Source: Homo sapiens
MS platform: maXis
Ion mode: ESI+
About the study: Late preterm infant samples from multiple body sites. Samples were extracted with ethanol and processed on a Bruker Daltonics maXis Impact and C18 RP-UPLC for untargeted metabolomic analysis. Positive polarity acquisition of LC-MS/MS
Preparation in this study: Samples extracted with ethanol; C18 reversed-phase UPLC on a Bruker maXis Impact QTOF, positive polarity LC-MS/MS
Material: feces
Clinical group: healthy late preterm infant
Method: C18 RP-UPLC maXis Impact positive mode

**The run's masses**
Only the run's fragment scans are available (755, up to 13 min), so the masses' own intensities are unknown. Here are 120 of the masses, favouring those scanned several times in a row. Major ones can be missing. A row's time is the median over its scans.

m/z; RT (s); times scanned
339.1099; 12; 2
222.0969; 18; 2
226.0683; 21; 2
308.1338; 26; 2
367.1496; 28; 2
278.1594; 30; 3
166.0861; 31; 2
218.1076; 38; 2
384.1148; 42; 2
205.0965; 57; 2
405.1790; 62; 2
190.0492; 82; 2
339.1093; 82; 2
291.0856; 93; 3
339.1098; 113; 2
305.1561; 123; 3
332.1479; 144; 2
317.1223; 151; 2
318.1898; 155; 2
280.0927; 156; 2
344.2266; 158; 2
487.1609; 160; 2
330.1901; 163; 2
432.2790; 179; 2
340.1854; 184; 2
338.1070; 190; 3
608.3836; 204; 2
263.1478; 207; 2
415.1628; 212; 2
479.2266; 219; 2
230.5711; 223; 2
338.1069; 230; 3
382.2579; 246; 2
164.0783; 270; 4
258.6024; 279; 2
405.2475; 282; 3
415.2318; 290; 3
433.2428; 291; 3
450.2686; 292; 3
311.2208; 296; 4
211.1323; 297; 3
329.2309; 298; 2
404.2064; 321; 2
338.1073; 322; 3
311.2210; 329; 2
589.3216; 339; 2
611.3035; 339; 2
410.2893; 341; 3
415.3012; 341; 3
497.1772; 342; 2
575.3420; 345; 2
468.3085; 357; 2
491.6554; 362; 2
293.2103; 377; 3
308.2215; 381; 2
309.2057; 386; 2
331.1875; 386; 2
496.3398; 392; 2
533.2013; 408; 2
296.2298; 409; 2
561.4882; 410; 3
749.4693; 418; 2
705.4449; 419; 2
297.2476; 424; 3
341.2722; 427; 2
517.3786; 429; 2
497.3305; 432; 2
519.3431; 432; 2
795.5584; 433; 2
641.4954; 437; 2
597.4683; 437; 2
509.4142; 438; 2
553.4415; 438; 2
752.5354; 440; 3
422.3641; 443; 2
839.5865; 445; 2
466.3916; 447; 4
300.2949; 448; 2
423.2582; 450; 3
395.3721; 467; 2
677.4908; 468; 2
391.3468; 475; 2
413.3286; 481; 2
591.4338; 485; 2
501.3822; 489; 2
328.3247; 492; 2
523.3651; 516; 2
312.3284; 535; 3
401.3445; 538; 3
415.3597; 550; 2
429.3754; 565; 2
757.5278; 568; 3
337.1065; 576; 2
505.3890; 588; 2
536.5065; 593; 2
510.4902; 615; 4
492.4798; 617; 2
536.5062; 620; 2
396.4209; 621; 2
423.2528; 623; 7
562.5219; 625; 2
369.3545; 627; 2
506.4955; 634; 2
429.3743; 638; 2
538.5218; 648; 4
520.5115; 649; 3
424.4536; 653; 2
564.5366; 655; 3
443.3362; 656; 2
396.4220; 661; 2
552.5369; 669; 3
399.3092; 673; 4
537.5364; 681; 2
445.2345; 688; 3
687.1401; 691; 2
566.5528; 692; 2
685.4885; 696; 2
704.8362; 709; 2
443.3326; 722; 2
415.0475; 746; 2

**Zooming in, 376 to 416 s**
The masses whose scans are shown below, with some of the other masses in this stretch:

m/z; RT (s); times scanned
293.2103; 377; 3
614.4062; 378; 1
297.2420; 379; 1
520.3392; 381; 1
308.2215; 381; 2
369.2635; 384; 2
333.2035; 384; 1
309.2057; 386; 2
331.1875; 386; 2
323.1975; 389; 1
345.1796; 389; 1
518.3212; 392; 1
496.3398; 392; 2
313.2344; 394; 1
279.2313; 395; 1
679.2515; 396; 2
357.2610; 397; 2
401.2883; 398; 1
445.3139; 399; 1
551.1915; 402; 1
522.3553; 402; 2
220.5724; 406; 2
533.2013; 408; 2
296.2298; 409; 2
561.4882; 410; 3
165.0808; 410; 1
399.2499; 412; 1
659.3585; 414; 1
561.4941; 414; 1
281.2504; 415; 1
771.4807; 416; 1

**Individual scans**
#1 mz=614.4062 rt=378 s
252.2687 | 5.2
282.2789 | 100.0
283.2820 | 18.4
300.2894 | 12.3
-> Formula candidates: C36H56NO7+, score 0.41.

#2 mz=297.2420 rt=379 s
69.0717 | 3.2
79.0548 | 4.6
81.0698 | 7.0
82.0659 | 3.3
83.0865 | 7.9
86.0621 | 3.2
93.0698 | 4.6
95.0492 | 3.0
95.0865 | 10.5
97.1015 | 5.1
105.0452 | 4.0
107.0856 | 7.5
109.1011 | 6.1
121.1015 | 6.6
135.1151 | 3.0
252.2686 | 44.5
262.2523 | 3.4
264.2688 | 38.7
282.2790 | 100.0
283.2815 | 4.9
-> Tentative composition C18H33O3+. This scan alone may not settle the call. Some main peaks are unassigned, so the spectrum may be mixed.

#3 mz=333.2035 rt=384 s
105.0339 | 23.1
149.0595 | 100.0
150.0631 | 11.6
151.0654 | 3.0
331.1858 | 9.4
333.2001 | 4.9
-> Tentative composition C20H29O4+. May be an in-source fragment.
Peaks:
105.0339 = C7H5O+
149.0595 = C9H9O2+ (loss of C11H20O2)

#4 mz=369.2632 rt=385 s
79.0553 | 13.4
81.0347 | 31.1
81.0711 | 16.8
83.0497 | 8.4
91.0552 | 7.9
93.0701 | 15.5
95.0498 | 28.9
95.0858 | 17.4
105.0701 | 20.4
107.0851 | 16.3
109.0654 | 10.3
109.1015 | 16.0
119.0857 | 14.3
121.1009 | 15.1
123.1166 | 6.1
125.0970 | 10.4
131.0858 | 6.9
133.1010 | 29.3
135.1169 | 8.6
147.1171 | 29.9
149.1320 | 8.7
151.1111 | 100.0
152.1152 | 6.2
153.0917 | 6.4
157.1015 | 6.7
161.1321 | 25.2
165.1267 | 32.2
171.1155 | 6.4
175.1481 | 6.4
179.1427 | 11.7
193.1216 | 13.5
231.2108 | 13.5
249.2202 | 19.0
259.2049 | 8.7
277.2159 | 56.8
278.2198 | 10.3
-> Likely the lipid MG 18:3;O (C21H36O5, [M+H]+).
Peaks:
79.0553 = C6H7+
83.0497 = C5H7O+
91.0552 = C7H7+
93.0701 = C7H9+
95.0498 = C6H7O+
95.0858 = C7H11+
105.0701 = C8H9+
107.0851 = C8H11+
109.0654 = C7H9O+
109.1015 = C8H13+
119.0857 = C9H11+
121.1009 = C9H13+
123.1166 = C9H15+
125.0970 = C8H13O+
131.0858 = C10H11+
133.1010 = C10H13+
135.1169 = C10H15+
147.1171 = C11H15+
149.1320 = C11H17+
151.1111 = C10H15O+
153.0917 = C9H13O2+
157.1015 = C12H13+
161.1321 = C12H17+
165.1267 = C11H17O+
171.1155 = C13H15+
175.1481 = C13H19+ (loss of C8H18O5)
179.1427 = C12H19O+ (loss of C9H18O4)
193.1216 = C12H17O2+ (loss of C9H20O3)
231.2108 = C17H27+ (loss of C4H10O5)
249.2202 = C17H29O+ (loss of C4H8O4)
259.2049 = C18H27O+
277.2159 = C18H29O2+ (loss of C3H8O3)

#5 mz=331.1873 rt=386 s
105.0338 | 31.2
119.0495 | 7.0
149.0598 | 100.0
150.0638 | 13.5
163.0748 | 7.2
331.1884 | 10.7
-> Tentatively 2-(2-heptoxyethoxy)ethyl benzoate, CCCCCCCOCCOCCOC(=O)c1ccccc1 (C18H28O4, [M+Na]+).
Peaks:
105.0338 = C7H5O+
119.0495 = C8H7O+
149.0598 = C9H9O2+ (loss of C9H19NaO2)
163.0748 = C10H11O2+ (loss of C8H17NaO2)
331.1884 = C18H28NaO4+ precursor
Chance of each structure for C18H28O4 [M+Na]+:
2-(2-heptoxyethoxy)ethyl benzoate, CCCCCCCOCCOCCOC(=O)c1ccccc1 (0.58)
none of these (0.42)

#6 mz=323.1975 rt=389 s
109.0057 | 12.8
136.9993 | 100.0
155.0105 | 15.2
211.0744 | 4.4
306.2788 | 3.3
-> Likely butyl 3-dibutoxyphosphorylpropanoate, CCCCOC(=O)CCP(=O)(OCCCC)OCCCC (C15H31O5P, [M+H]+). Class: Organic phosphonic acids and derivatives.
Peaks:
109.0057 = C2H6O3P+
136.9993 = C3H6O4P+ (loss of C12H26O)
155.0105 = C3H8O5P+ (loss of C12H24)
Chance of each structure for C15H31O5P [M+H]+:
butyl 3-dibutoxyphosphorylpropanoate, CCCCOC(=O)CCP(=O)(OCCCC)OCCCC (0.72)
none of these (0.28)

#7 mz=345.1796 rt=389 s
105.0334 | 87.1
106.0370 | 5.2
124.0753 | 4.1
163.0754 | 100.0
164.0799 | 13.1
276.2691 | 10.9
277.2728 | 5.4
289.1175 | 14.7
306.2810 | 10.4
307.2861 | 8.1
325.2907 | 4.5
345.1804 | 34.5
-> Elutes with scan 6, and the two masses fit one molecule, C15H31O5P, as [M+H]+ there and [M+Na]+ here. That would make the ion C15H31NaO5P+.
Peaks:
105.0334 = C7H5O+
163.0754 = C10H11O2+
289.1175 = C11H23NaO5P+ (loss of C4H8)
345.1804 = C15H31NaO5P+ precursor
Chance of each structure for C15H31O5P [M+Na]+:
butyl 3-dibutoxyphosphorylpropanoate, CCCCOC(=O)CCP(=O)(OCCCC)OCCCC (0.33)
butyl 2-dibutoxyphosphorylpropanoate, CCCCOC(=O)C(C)P(=O)(OCCCC)OCCCC (0.05)
none of these (0.62)

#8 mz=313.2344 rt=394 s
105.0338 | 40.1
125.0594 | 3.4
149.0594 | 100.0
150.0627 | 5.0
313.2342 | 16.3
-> Formula candidates: C16H34NaO4+, score 0.12.

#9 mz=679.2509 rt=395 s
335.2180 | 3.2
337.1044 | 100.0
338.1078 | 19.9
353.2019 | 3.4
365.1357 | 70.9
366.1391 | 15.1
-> Tentative composition C38H40NaO10+. This ion alone may not settle the call.
Peaks:
337.1044 = C18H18NaO5+

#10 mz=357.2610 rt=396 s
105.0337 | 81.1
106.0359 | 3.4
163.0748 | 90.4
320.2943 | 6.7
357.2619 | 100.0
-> Formula candidates: C20H37O5+, score 0.43.

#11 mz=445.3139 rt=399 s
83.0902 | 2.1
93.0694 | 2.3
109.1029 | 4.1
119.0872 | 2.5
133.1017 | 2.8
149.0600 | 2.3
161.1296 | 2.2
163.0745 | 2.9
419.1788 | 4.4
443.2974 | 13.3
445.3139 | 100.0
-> Fragments with one fitting formula: 133.1017 C10H13+, 93.0694 C7H9+.

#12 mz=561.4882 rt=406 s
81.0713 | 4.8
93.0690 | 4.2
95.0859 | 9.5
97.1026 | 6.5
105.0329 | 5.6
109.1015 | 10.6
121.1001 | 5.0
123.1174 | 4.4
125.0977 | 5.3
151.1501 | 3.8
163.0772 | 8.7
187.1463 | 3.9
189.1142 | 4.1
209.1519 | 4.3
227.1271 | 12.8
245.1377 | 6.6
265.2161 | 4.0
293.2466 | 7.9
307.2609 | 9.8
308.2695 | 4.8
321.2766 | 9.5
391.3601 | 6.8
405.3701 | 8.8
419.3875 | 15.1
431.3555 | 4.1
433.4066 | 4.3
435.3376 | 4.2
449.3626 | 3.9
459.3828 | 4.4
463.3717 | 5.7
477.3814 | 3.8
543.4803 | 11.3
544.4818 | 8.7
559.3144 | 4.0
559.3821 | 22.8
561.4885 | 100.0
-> Tentative composition C36H65O4+. This scan alone may not settle the call.
Peaks:
93.0690 = C7H9+
95.0859 = C7H11+
105.0329 = C7H5O+
109.1015 = C8H13+
121.1001 = C9H13+
123.1174 = C9H15+
227.1271 = C12H19O4+
265.2161 = C17H29O2+
293.2466 = C19H33O2+
307.2609 = C20H35O2+
321.2766 = C21H37O2+
405.3701 = C27H49O2+ (loss of C9H16O2)
419.3875 = C28H51O2+ (loss of C8H14O2)
433.4066 = C29H53O2+ (loss of C7H12O2)
449.3626 = C28H49O4+ (loss of C8H16)
459.3828 = C30H51O3+ (loss of C6H14O)
543.4803 = C36H63O3+ (loss of H2O)
544.4818 = C36H64O3+•
561.4885 = C36H65O4+ precursor

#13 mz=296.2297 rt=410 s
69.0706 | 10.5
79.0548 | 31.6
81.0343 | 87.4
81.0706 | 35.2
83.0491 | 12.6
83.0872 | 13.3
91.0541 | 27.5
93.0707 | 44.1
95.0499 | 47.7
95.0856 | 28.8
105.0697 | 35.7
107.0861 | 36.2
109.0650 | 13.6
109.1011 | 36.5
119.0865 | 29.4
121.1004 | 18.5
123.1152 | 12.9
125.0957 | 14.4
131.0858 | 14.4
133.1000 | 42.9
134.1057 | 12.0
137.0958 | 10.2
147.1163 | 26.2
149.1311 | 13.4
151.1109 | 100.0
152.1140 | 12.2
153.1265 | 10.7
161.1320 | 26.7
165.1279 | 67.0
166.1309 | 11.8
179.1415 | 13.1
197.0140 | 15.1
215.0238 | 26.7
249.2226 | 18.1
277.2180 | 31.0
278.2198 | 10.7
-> A weak lead: FA 18:3;O, C18H30O3, [M+H]+. The selected precursor is its M+1 isotope peak.

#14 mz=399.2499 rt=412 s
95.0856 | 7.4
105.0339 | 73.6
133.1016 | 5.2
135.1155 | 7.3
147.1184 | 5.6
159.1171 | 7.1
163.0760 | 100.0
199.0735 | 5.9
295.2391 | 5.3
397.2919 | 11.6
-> Tentatively Tri(butoxyethyl)phosphate, CCCCOCCOP(=O)(OCCOCCCC)OCCOCCCC (C18H39O7P, [M+H]+). This scan alone may not settle the call.
Peaks:
95.0856 = C7H11+
105.0339 = C7H5O+
133.1016 = C10H13+
159.1171 = C12H15+
163.0760 = C10H11O2+
199.0735 = C6H16O5P+
295.2391 = C15H36O3P+ (loss of C3H4O4)
Chance of each structure for C18H39O7P [M+H]+:
Tri(butoxyethyl)phosphate, CCCCOCCOP(=O)(OCCOCCCC)OCCOCCCC (0.74)
tris[1-(2-methylpropoxy)ethyl] phosphate, CC(C)COC(C)OP(=O)(OC(C)OCC(C)C)OC(C)OCC(C)C (0.03)
tris[2-(2-methylpropoxy)ethyl] phosphate, CC(C)COCCOP(=O)(OCCOCC(C)C)OCCOCC(C)C (0.03)
none of these (0.20)

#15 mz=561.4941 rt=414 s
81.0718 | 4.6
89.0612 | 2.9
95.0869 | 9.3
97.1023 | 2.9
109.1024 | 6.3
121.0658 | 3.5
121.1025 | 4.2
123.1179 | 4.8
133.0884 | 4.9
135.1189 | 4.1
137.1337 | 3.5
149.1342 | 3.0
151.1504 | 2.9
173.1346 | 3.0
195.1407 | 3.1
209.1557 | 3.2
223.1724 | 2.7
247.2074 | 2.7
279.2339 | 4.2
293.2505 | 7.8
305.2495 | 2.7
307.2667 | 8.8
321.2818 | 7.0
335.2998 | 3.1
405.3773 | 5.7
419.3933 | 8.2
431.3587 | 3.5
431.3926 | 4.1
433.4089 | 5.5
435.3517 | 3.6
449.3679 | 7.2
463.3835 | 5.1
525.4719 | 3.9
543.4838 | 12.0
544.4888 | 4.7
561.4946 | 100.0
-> Neutral losses: H2O to 543.4838, 2 H2O to 525.4719. Fragments with one fitting formula: 121.0658 C8H9O+.

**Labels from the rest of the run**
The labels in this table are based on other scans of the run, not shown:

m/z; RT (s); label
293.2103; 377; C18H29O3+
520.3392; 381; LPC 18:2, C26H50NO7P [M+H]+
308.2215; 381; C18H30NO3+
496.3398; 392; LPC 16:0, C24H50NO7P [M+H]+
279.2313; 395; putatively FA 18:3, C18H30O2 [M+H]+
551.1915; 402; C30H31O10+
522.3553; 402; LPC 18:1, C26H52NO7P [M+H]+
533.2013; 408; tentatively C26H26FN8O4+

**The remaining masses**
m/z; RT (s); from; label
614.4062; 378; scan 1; not assigned
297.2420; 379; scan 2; tentatively C18H33O3+ (the spectrum may be mixed)
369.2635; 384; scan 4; likely MG 18:3;O, C21H36O5 [M+H]+
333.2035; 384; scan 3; tentatively C20H29O4+
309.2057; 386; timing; probably [M+H]+ of the molecule that gives 331.1875 (tentatively 2-(2-heptoxyethoxy)ethyl benzoate), usually a lab contaminant
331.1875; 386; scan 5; tentatively 2-(2-heptoxyethoxy)ethyl benzoate, C18H28O4 [M+Na]+, usually a lab contaminant
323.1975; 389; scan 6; likely butyl 3-dibutoxyphosphorylpropanoate, C15H31O5P [M+H]+, usually a lab contaminant
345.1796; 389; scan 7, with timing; probably [M+Na]+ of the molecule that gives 323.1975 (likely butyl 3-dibutoxyphosphorylpropanoate), usually a lab contaminant
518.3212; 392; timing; probably [M+Na]+ of the molecule that gives 496.3398 (LPC 16:0)
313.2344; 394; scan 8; not assigned
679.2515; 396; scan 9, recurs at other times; tentatively C38H40NaO10+ (perhaps background, or a peak's tail)
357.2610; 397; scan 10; not assigned
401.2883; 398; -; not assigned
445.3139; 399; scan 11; not assigned
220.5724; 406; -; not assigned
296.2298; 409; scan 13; perhaps an isotope peak of C18H31O3+
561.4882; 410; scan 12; tentatively C36H65O4+
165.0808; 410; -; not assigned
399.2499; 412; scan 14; tentatively Tri(butoxyethyl)phosphate, C18H39O7P [M+H]+, usually a lab contaminant
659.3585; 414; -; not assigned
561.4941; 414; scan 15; not assigned
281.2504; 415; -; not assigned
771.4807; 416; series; likely a PEG-type polymer or detergent, in a series 44.026 Da apart in neutral mass

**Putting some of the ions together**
- At 386 s, 2 masses probably come from one molecule, tentatively 2-(2-heptoxyethoxy)ethyl benzoate (C18H28O4), usually a lab contaminant: 331.1875 [M+Na]+ and 309.2057 [M+H]+.
- At 389 s, 2 masses probably come from one molecule, likely butyl 3-dibutoxyphosphorylpropanoate (C15H31O5P), usually a lab contaminant: 323.1975 [M+H]+ and 345.1796 [M+Na]+.
- At 392 s, 2 masses probably come from one molecule, LPC 16:0 (C24H50NO7P): 496.3398 [M+H]+ and 518.3212 [M+Na]+.